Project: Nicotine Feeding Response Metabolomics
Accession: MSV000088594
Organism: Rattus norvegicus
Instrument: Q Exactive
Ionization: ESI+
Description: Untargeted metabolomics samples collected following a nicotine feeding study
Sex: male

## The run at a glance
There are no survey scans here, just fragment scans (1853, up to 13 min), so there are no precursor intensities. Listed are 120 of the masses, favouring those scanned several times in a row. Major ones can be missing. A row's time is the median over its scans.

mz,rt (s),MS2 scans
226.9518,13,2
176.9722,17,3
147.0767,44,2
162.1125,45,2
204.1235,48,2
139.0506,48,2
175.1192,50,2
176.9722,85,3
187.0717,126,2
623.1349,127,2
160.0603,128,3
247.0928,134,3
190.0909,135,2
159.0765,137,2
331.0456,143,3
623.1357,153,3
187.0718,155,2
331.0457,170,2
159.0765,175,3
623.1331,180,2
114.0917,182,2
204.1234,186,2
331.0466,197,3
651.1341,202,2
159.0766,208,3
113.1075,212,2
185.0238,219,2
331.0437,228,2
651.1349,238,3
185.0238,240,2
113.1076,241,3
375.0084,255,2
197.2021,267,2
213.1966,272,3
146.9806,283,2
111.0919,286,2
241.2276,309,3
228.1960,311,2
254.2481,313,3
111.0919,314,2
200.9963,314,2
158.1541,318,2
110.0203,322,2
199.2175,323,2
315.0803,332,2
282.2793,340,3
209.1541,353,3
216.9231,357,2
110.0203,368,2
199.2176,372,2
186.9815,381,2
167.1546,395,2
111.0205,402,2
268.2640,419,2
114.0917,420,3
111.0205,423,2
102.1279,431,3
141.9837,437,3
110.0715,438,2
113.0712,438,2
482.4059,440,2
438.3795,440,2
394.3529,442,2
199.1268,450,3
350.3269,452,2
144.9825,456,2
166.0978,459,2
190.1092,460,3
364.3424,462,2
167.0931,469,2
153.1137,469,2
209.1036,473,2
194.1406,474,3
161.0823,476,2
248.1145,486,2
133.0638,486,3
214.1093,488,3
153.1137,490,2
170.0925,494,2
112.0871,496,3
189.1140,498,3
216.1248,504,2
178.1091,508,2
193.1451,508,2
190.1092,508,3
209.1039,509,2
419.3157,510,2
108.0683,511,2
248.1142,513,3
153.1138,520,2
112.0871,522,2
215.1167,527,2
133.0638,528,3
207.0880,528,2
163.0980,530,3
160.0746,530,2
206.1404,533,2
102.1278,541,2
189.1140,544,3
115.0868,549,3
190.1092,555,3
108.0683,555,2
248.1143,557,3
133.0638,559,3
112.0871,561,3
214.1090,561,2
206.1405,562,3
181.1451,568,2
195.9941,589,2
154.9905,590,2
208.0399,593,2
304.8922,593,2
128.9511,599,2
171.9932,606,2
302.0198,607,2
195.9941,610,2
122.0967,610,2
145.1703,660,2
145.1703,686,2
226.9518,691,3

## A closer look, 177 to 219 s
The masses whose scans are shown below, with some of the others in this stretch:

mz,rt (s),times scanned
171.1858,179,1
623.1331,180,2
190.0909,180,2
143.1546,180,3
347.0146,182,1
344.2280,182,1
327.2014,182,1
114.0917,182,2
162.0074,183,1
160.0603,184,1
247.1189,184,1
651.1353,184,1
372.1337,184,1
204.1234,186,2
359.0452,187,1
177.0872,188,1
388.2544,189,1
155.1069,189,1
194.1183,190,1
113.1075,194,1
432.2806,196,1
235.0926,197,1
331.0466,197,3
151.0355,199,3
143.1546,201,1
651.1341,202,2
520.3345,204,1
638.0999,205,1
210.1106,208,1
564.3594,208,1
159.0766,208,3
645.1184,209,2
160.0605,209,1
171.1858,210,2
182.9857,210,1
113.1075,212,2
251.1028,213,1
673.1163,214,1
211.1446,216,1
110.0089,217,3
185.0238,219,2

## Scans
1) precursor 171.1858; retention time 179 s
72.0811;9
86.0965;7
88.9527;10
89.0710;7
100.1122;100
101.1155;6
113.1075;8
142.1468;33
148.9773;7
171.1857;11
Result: Ion C10H23N2+, likely [M+H]+ of C10H22N2; structure open.
Peak formulas, by exact mass:
171.1857: precursor
113.1075: C6H13N2+
100.1122: C6H14N+
86.0965: C5H12N+
72.0811: C4H10N+
Chance of each structure for C10H22N2 [M+H]+:
N,N,N',N'-tetraethylethene-1,2-diamine, CCN(C=CN(CC)CC)CC (0.15)
something else (0.85)

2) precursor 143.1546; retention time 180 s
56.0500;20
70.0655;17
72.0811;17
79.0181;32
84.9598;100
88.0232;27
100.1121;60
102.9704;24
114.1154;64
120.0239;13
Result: Ion C8H19N2+, likely [M+H]+ of C8H18N2; structure open. Much of the strong signal is not assigned to this ion.

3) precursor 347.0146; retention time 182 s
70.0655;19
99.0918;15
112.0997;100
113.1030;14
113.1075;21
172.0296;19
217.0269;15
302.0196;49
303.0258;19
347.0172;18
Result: Probably not a sample metabolite as such: iron adduct ion, FeC7H17NO11+.

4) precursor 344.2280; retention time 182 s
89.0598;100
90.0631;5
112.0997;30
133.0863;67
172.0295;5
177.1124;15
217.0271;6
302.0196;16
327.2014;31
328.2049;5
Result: [M+NH4]+ of C14H30O8, probably heptaethylene glycol, OCCOCCOCCOCCOCCOCCOCCO. Class: Organooxygen compounds.
Peak formulas, by exact mass:
327.2014: C14H31O8+
177.1124: C8H17O4+ (piece *CCOCCOCCOCCO)
133.0863: C6H13O3+ (piece *CCOCCOCCO)
89.0598: C4H9O2+ (piece *CCOCCO)
Chance of each structure for C14H30O8 [M+NH4]+:
heptaethylene glycol, OCCOCCOCCOCCOCCOCCOCCO (0.90)
something else (0.10)

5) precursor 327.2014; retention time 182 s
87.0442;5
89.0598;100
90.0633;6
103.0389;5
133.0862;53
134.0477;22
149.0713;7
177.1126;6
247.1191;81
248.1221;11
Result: Comes out with scan 4, and together they fit one molecule, C14H30O8, as [M+NH4]+ there and [M+H]+ here. [M+H]+ of C14H30O8: heptaethylene glycol, OCCOCCOCCOCCOCCOCCOCCO. Class: Organooxygen compounds.
Peak formulas, by exact mass:
177.1126: C8H17O4+ (piece *CCOCCOCCOCCO)
133.0862: C6H13O3+ (piece *CCOCCOCCO)
103.0389: C4H7O3+
89.0598: C4H9O2+ (piece *CCOCCO)
87.0442: C4H7O2+
Chance of each structure for C14H30O8 [M+H]+:
heptaethylene glycol, OCCOCCOCCOCCOCCOCCOCCO (0.90)
something else (0.10)

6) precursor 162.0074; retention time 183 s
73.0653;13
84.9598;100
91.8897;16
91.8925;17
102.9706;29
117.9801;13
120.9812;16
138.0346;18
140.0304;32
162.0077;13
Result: Likely metal adduct ion.

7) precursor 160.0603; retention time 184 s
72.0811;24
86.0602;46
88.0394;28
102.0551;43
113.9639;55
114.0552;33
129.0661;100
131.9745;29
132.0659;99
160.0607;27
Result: Ion formula C6H10NO4+; adduct and structure open. May be an in-source fragment.
Peak formulas, by exact mass:
160.0607: precursor
132.0659: C5H10NO3+
114.0552: C5H8NO2+
102.0551: C4H8NO2+
88.0394: C3H6NO2+
86.0602: C4H8NO+
72.0811: C4H10N+

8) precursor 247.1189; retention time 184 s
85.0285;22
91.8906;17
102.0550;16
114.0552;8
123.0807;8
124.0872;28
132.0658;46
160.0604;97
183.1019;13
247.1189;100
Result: Neutral losses: CH2O2 + H2O to 183.1019. Fragments with one fitting formula: 124.0872 C6H10N3+, 123.0807 C8H11O+, 114.0552 C5H8NO2+, 102.0550 C4H8NO2+, 85.0285 C4H5O2+.

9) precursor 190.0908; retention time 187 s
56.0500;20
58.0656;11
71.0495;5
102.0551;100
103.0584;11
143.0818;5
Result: [M+H]+ of C7H12N2O4; best candidate, uncertain: 2-[3-(carboxymethyl)imidazolidin-1-yl]acetic acid, O=C(O)CN1CCN(CC(=O)O)C1. Class: Carboxylic acids and derivatives. The selected precursor is its M+1 isotope peak.

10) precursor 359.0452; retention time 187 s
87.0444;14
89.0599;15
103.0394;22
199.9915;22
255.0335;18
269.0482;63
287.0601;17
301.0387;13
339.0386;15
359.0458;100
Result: Neutral losses: HF to 339.0386. Fragments with one fitting formula: 103.0394 C4H7O3+, 89.0599 C4H9O2+, 87.0444 C4H7O2+.

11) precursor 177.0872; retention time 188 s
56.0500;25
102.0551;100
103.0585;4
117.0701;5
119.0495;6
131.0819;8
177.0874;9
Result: [M+H]+ of C6H12N2O4, probably Ethylenediaminediacetic acid, O=C(O)CNCCNCC(=O)O.
Peak formulas, by exact mass:
177.0874: precursor
131.0819: C5H11N2O2+
102.0551: C4H8NO2+ (piece *CCNCC(=O)O)
56.0500: C3H6N+
Chance of each structure for C6H12N2O4 [M+H]+:
Ethylenediaminediacetic acid, O=C(O)CNCCNCC(=O)O (0.72)
2-[2-aminoethyl(carboxymethyl)amino]acetic acid, NCCN(CC(=O)O)CC(=O)O (0.11)
something else (0.17)

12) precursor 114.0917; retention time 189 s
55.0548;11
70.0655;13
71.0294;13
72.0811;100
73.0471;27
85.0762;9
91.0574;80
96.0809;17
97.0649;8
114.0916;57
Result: Ion C6H12NO+, likely [M+H]+ of C6H11NO; structure open.
Peak formulas, by exact mass:
114.0916: precursor
97.0649: C6H9O+
96.0809: C6H10N+
72.0811: C4H10N+
70.0655: C4H8N+
55.0548: C4H7+

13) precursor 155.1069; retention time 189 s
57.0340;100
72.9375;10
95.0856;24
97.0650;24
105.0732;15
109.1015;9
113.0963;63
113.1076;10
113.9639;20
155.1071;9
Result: Ion C9H15O2+, likely [M+H]+ of C9H14O2; structure open. Class: Organooxygen compounds.
Peak formulas, by exact mass:
155.1071: precursor
113.0963: C7H13O+
109.1015: C8H13+
97.0650: C6H9O+
95.0856: C7H11+
57.0340: C3H5O+
Chance of each structure for C9H14O2 [M+H]+:
non-3-ene-2,7-dione, CCC(=O)CCC=CC(C)=O (0.26)
4-methyloct-3-ene-2,6-dione, CCC(=O)CC(C)=CC(C)=O (0.15)
4-methyloct-4-ene-3,6-dione, CCC(=O)C=C(C)C(=O)CC (0.05)
something else (0.54)

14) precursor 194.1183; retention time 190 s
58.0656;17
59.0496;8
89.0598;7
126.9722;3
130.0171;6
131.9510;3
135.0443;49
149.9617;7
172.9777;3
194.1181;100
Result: Tentative composition C11H16NO2+.
Peak formulas, by exact mass:
194.1181: precursor
135.0443: C8H7O2+
59.0496: C3H7O+
58.0656: C3H8N+
Chance of each structure for C11H16NO2 [M]+:
(3-carboxyphenyl)methyl-trimethylazanium, C[N+](C)(C)Cc1cccc(C(=O)O)c1 (0.47)
(4-carboxyphenyl)methyl-trimethylazanium, C[N+](C)(C)Cc1ccc(C(=O)O)cc1 (0.05)
something else (0.48)

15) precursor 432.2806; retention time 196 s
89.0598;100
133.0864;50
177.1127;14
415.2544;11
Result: [M+NH4]+ of C18H38O10, probably Nonaethylene glycol, OCCOCCOCCOCCOCCOCCOCCOCCOCCO. Class: Organooxygen compounds.
Peak formulas, by exact mass:
415.2544: C18H39O10+
177.1127: C8H17O4+ (piece *CCOCCOCCOCCO)
133.0864: C6H13O3+ (piece *CCOCCOCCO)
89.0598: C4H9O2+ (piece *CCOCCO)
Chance of each structure for C18H38O10 [M+NH4]+:
Nonaethylene glycol, OCCOCCOCCOCCOCCOCCOCCOCCOCCO (0.86)
something else (0.14)

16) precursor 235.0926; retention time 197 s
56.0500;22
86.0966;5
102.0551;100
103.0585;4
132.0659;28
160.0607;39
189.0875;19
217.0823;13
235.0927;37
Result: [M+H]+ of C8H14N2O6, probably Ethylenediaminetriacetic acid, O=C(O)CNCCN(CC(=O)O)CC(=O)O. Class: Carboxylic acids and derivatives.
Peak formulas, by exact mass:
235.0927: precursor
217.0823: C8H13N2O5+
189.0875: C7H13N2O4+
160.0607: C6H10NO4+ (piece *CCN(CC(=O)O)CC(=O)O)
132.0659: C5H10NO3+
102.0551: C4H8NO2+ (piece *CCNCC(=O)O)
86.0966: C5H12N+
56.0500: C3H6N+
Chance of each structure for C8H14N2O6 [M+H]+:
Ethylenediaminetriacetic acid, O=C(O)CNCCN(CC(=O)O)CC(=O)O (0.71)
something else (0.29)

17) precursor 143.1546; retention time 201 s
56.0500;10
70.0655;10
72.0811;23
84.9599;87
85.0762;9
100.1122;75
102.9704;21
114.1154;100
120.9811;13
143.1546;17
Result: Ion C8H19N2+, likely [M+H]+ of C8H18N2; structure open.
Peak formulas, by exact mass:
143.1546: precursor
100.1122: C6H14N+
85.0762: C4H9N2+
72.0811: C4H10N+
70.0655: C4H8N+
56.0500: C3H6N+

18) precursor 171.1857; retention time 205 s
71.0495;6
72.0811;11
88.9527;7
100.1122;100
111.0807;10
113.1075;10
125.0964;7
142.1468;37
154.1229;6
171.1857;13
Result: Ion C10H23N2+, likely [M+H]+ of C10H22N2; structure open.
Peak formulas, by exact mass:
171.1857: precursor
113.1075: C6H13N2+
100.1122: C6H14N+
72.0811: C4H10N+
Chance of each structure for C10H22N2 [M+H]+:
N,N,N',N'-tetraethylethene-1,2-diamine, CCN(C=CN(CC)CC)CC (0.15)
something else (0.85)

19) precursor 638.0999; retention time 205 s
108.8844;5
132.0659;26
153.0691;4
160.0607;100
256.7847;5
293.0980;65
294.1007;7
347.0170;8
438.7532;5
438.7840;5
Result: Fragments with one fitting formula: 160.0607 C6H10NO4+, 132.0659 C5H10NO3+.

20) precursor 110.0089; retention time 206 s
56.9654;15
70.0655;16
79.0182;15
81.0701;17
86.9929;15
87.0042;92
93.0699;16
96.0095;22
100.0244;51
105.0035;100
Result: Probably not a sample metabolite as such: magnesium adduct ion, MgC3H4NO2+.

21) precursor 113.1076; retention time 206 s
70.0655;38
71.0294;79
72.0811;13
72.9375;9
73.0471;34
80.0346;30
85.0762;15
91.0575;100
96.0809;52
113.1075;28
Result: Ion C6H13N2+, likely [M+H]+ of C6H12N2; structure open. Much of the strong signal is not assigned to this ion.

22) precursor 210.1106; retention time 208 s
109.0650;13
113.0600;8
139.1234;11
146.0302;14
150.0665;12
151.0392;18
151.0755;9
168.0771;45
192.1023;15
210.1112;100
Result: Ion formula C9H17NNaO3+; adduct and structure open. This ion alone may not settle the call.

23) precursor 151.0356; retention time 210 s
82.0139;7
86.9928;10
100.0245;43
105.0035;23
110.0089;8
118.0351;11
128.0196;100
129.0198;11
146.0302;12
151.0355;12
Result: Probably not a sample metabolite as such: magnesium adduct ion, MgC5H7N2O2+.

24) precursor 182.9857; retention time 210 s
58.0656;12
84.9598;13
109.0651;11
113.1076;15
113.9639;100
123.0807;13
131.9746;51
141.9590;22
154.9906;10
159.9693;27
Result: Likely inorganic or metal-containing ion.

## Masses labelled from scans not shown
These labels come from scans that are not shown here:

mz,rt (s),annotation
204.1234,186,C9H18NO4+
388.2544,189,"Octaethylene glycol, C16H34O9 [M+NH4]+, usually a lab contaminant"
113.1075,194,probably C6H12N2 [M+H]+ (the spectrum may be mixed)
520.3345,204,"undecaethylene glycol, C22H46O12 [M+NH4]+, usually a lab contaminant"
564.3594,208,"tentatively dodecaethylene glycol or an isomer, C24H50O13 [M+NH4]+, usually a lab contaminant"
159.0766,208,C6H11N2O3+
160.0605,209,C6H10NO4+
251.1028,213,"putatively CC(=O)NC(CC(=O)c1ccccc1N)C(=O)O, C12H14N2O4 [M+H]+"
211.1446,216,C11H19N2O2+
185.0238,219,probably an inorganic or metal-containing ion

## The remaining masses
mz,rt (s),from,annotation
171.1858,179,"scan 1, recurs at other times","probably C10H22N2 [M+H]+ (perhaps background, or a peak's tail)"
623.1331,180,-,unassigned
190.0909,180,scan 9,perhaps an isotope peak of C7H13N2O4+
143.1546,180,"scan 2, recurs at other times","probably C8H18N2 [M+H]+ (the spectrum may be mixed) (perhaps background, or a peak's tail)"
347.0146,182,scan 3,probably an iron adduct ion
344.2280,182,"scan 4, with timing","probably [M+NH4]+ of the molecule that gives 327.2014 (heptaethylene glycol), usually a lab contaminant"
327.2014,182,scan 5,"heptaethylene glycol, C14H30O8 [M+H]+, usually a lab contaminant"
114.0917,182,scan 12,probably C6H11NO [M+H]+
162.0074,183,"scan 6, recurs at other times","probably a metal adduct ion (perhaps background, or a peak's tail)"
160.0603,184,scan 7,C6H10NO4+
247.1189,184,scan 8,unassigned
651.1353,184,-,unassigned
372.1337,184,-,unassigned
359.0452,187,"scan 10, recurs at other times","unassigned (perhaps background, or a peak's tail)"
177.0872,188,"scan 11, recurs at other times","likely Ethylenediaminediacetic acid, C6H12N2O4 [M+H]+ (perhaps background, or a peak's tail)"
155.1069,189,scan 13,probably C9H14O2 [M+H]+
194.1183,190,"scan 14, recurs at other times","tentatively C11H16NO2+ (perhaps background, or a peak's tail)"
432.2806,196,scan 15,"likely Nonaethylene glycol, C18H38O10 [M+NH4]+, usually a lab contaminant"
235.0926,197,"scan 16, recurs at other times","likely Ethylenediaminetriacetic acid, C8H14N2O6 [M+H]+ (perhaps background, or a peak's tail)"
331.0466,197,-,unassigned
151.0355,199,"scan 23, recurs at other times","probably a magnesium adduct ion (perhaps background, or a peak's tail)"
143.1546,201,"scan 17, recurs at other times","probably C8H18N2 [M+H]+ (perhaps background, or a peak's tail)"
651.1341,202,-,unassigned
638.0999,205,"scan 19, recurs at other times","unassigned (perhaps background, or a peak's tail)"
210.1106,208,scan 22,probably C9H17NNaO3+
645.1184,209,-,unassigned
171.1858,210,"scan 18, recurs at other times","probably C10H22N2 [M+H]+ (perhaps background, or a peak's tail)"
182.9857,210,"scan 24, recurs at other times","probably an inorganic or metal-containing ion (perhaps background, or a peak's tail)"
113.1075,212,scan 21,probably C6H12N2 [M+H]+ (the spectrum may be mixed)
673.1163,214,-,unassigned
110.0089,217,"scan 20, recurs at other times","probably a magnesium adduct ion (perhaps background, or a peak's tail)"

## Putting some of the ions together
- At 182 s, 2 masses probably come from one molecule, heptaethylene glycol (C14H30O8), usually a lab contaminant: 327.2014 [M+H]+ and 344.2280 [M+NH4]+.